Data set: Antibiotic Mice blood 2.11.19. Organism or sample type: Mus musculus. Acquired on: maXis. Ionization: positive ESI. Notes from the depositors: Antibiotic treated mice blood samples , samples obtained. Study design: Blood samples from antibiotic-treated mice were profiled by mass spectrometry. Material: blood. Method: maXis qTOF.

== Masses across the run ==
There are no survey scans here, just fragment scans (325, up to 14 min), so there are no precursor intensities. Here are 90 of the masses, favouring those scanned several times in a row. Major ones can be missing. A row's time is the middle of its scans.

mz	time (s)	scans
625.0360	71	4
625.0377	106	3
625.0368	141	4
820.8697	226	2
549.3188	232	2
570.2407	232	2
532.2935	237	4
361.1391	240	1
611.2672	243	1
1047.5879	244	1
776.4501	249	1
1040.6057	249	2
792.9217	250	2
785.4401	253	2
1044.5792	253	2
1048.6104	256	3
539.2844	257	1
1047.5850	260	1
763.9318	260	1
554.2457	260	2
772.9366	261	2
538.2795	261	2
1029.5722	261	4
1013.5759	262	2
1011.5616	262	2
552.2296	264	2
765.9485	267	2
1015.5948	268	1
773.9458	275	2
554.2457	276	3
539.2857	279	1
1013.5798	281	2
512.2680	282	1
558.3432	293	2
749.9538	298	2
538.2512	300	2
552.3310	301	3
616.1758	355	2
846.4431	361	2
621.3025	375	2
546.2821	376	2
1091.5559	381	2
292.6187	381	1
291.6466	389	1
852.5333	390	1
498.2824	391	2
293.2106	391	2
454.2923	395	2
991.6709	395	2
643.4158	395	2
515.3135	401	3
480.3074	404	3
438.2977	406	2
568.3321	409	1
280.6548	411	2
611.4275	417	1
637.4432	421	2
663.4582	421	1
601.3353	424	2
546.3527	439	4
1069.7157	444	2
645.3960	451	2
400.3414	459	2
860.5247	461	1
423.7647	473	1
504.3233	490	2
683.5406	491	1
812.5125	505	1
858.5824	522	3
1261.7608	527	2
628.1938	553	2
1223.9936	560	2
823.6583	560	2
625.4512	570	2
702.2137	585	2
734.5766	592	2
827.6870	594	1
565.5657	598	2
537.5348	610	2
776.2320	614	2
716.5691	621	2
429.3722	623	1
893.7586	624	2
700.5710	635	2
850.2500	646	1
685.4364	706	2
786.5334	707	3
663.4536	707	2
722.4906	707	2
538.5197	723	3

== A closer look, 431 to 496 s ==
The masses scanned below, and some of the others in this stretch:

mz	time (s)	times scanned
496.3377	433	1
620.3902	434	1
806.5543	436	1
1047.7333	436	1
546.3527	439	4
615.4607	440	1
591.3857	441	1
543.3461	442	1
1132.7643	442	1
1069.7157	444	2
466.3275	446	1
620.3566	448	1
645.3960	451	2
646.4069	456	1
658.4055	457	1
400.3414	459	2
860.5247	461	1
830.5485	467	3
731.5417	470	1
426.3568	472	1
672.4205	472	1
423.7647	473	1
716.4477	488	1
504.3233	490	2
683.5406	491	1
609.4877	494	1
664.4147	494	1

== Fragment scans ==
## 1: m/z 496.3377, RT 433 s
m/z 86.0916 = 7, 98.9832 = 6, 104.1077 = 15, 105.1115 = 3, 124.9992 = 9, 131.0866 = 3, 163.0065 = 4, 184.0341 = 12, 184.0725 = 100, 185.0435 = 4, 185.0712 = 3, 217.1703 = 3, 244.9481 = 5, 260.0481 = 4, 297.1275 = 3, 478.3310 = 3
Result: Level 3: LPC 16:0 | C24H50NO7P | [M+H]+. Branching and the place of the chain on the backbone are not determined.
Peak assignments: 98.9832 = H4O4P+; 124.9992 = C2H6O4P+; 184.0725 = C5H15NO4P+

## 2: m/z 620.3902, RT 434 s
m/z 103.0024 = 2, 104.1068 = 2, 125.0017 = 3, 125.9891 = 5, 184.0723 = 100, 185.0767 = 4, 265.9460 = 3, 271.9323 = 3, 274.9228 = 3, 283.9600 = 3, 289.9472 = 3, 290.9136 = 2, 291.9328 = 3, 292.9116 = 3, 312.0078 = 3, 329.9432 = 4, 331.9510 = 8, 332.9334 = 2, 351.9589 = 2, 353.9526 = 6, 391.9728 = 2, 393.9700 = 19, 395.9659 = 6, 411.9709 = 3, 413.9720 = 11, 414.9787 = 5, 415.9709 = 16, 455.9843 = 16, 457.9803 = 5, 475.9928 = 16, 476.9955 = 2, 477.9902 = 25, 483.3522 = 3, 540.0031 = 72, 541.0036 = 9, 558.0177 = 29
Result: Tentative composition C31H59NO9P+.

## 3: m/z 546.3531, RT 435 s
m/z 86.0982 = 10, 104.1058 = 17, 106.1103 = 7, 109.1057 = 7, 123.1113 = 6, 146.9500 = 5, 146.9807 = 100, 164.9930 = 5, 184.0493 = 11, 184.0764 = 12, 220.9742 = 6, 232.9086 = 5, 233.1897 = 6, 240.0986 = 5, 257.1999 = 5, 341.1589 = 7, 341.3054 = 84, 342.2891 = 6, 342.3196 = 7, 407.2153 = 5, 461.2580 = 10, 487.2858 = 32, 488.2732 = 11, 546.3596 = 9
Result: Probably LPC 18:0, C26H54NO7P, as [M+Na]+. A better scan would help confirm this.
Peak assignments: 104.1058 = C5H14NO+; 146.9807 = C2H5NaO4P+; 233.1897 = C16H25O+; 341.3054 = C21H41O3+; 407.2153 = C17H37NaO7P+; 488.2732 = C22H44NNaO7P+

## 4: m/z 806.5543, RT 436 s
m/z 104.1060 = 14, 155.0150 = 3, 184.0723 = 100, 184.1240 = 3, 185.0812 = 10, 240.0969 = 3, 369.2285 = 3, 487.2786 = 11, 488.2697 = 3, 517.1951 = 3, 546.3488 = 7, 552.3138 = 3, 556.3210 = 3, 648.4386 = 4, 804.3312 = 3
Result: Tentative composition C42H81NO11P+. Likely class: Glycerophospholipids.
Peak assignments: 104.1060 = C5H14NO+; 184.0723 = C5H15NO4P+; 185.0812 = C9H13O4+; 487.2786 = C25H44O7P+

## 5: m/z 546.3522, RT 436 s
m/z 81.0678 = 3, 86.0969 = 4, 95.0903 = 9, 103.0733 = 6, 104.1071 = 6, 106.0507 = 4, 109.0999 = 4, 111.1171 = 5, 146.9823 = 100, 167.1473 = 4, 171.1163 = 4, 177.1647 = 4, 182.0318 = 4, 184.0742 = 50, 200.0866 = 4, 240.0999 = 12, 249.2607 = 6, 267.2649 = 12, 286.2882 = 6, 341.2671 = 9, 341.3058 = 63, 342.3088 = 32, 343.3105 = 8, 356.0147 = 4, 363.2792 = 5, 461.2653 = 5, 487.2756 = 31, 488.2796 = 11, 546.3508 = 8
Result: Tentatively the lipid LPC 18:0 (C26H54NO7P, [M+Na]+). A better scan would help confirm this.
Peak assignments: 104.1071 = C5H14NO+; 111.1171 = C8H15+; 146.9823 = C2H5NaO4P+; 171.1163 = C13H15+; 341.3058 = C21H41O3+; 546.3508 = C26H54NNaO7P+ precursor

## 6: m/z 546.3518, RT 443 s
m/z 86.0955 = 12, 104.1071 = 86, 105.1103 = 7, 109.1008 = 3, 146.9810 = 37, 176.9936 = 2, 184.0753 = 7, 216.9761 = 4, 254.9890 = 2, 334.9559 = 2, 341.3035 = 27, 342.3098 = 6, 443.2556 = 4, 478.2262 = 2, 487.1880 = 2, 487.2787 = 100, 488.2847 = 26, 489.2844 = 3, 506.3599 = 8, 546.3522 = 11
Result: Lipid LPC 18:0 (C26H54NO7P, [M+Na]+), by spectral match.
Peak assignments: 86.0955 = C5H12N+; 104.1071 = C5H14NO+; 109.1008 = C8H13+; 146.9810 = C2H5NaO4P+; 341.3035 = C21H41O3+; 487.2787 = C23H45NaO7P+; 546.3522 = C26H54NNaO7P+ precursor

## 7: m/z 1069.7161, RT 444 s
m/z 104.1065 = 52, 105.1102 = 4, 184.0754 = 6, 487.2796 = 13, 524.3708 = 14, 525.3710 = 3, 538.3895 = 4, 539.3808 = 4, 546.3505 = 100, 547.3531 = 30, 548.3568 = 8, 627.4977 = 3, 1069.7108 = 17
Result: Ion formula C52H108N2NaO14P2+; adduct and structure open. Much of the strong signal is not assigned to this ion.

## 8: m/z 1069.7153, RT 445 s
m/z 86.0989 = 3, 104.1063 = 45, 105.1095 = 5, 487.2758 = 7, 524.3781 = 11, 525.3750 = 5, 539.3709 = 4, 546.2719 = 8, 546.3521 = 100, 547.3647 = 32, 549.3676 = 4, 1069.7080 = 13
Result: Ion formula C52H108N2NaO14P2+; adduct and structure open. Much of the strong signal is not assigned to this ion.

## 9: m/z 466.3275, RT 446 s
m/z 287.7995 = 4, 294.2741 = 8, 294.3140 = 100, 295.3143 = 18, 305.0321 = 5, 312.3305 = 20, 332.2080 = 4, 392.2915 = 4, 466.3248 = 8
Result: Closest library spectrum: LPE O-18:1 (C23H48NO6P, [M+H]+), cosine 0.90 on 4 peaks; too weak to name it. Formula candidates: C23H49NO6P+, score 0.21.

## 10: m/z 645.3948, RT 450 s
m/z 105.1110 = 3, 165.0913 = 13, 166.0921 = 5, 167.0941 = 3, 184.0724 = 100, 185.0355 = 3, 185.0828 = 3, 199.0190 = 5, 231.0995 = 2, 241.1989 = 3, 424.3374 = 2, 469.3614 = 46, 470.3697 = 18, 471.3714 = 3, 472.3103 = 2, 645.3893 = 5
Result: Neutral losses: C6H8O6 to 469.3614. By mass alone: 165.0913 C10H13O2+.

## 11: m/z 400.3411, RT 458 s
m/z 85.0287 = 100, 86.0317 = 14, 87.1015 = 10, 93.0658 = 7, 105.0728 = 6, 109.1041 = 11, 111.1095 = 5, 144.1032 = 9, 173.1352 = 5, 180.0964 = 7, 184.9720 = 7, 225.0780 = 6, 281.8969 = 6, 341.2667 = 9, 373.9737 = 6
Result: Formula candidates: C23H46NO4+, score 0.18. By mass alone: 85.0287 C4H5O2+.

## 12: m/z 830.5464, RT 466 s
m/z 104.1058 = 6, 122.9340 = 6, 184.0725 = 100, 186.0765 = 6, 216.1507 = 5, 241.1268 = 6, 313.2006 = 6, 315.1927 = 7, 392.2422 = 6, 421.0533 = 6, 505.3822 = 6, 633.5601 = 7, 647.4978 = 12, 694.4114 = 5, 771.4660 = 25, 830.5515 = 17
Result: Tentative composition C42H82NNaO11P+. A better scan would help confirm this.
Peak assignments: 104.1058 = C5H14NO+; 241.1268 = C9H21O7+; 313.2006 = C17H29O5+; 392.2422 = C22H34NO5+; 830.5515 = C42H82NNaO11P+ precursor

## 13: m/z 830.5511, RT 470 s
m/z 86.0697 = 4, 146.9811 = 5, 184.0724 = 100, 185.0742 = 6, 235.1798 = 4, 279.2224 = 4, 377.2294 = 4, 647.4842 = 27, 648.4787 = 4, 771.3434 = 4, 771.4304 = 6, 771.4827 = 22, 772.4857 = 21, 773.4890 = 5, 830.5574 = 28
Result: Tentative composition C42H82NNaO11P+.
Peak assignments: 146.9811 = C2H5NaO4P+; 648.4787 = C36H67NNaO7+; 830.5574 = C42H82NNaO11P+ precursor

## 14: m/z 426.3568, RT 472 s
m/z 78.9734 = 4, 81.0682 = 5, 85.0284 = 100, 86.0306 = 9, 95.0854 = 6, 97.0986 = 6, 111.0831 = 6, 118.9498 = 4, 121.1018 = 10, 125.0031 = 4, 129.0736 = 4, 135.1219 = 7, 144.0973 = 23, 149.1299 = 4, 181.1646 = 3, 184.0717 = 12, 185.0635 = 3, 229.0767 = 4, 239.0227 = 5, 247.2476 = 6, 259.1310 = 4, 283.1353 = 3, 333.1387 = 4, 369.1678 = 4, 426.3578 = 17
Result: Ion formula C25H48NO4+; adduct and structure open. A better scan would help confirm this.
Peak assignments: 85.0284 = C4H5O2+; 95.0854 = C7H11+; 121.1018 = C9H13+; 426.3578 = C25H48NO4+ precursor

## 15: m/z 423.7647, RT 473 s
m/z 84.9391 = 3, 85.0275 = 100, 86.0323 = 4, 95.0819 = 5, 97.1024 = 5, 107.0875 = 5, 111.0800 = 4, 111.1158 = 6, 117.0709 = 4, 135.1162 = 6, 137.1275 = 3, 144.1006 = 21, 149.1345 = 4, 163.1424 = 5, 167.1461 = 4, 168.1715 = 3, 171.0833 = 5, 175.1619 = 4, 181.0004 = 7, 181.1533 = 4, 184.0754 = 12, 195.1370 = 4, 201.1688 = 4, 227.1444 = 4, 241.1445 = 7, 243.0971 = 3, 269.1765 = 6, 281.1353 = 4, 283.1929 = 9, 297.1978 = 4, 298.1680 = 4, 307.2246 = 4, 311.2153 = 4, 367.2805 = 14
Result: By mass alone: 135.1162 C10H15+, 111.1158 C8H15+, 85.0275 C4H5O2+.

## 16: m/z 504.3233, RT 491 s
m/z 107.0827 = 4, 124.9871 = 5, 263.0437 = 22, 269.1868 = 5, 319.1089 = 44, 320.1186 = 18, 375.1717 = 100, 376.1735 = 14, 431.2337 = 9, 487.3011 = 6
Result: Tentatively CC(C)(C)c1cc2c(c(C(C)(C)C)c1)OP(=O)(O)Oc1c(cc(C(C)(C)C)cc1C(C)(C)C)C2 (C29H43O4P, [M+NH4]+).
Chance of each structure for C29H43O4P [M+NH4]+: CC(C)(C)c1cc2c(c(C(C)(C)C)c1)OP(=O)(O)Oc1c(cc(C(C)(C)C)cc1C(C)(C)C)C2, p=0.61; other, p=0.39
Peak assignments: 269.1868 = C12H30O4P+; 319.1089 = C17H20O4P+; 375.1717 = C21H28O4P+; 431.2337 = C25H36O4P+

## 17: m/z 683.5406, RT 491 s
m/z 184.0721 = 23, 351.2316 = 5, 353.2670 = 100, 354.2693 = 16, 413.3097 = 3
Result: Ion formula C38H76NaO8+; adduct and structure open.

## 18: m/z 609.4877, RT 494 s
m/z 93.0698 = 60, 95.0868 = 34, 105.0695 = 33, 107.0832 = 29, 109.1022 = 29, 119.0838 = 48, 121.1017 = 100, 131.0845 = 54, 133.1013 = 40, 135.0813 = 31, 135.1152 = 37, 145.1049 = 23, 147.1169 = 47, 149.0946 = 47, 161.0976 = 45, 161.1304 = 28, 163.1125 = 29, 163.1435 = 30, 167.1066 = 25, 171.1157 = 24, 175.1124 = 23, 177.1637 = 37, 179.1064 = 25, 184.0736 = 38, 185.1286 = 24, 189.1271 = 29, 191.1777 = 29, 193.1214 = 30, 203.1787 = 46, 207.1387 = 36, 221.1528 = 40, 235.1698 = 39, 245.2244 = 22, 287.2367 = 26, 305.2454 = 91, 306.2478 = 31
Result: The ion at 305.2454 would be the monomer if this is a proton-bound dimer. By mass alone: 171.1157 C13H15+, 163.1435 C7H19N2O2+, 147.1169 C11H15+, 133.1013 C10H13+, 131.0845 C10H11+, 121.1017 C9H13+, 105.0695 C8H9+, 93.0698 C7H9+.

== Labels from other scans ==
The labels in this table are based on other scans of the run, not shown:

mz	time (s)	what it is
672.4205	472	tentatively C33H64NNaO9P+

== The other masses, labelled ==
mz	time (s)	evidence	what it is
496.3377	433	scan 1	LPC 16:0, C24H50NO7P [M+H]+
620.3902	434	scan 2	tentatively C31H59NO9P+
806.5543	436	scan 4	tentatively C42H81NO11P+
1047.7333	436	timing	probably [2M+H]+ of the molecule that gives 546.3527 (likely LPC 18:0)
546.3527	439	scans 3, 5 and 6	likely LPC 18:0, C26H54NO7P [M+Na]+
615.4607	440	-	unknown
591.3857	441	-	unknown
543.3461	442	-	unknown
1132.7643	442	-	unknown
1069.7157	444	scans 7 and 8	probably C52H108N2NaO14P2+ (the spectrum may be mixed)
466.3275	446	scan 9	unknown
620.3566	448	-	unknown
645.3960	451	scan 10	unknown
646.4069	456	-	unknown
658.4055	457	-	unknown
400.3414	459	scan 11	unknown
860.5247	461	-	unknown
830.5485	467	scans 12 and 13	tentatively C42H82NNaO11P+
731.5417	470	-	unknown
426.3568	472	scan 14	probably C25H48NO4+
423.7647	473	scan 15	unknown
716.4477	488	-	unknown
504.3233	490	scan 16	tentatively CC(C)(C)c1cc2c(c(C(C)(C)C)c1)OP(=O)(O)Oc1c(cc(C(C)(C)C)cc1C(C)(C)C)C2, C29H43O4P [M+NH4]+, usually a lab contaminant
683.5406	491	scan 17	C38H76NaO8+
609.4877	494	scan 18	unknown
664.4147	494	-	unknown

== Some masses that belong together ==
- At 439 s, 2 masses probably come from one molecule, likely LPC 18:0 (C26H54NO7P): 546.3527 [M+Na]+ and 1047.7333 [2M+H]+.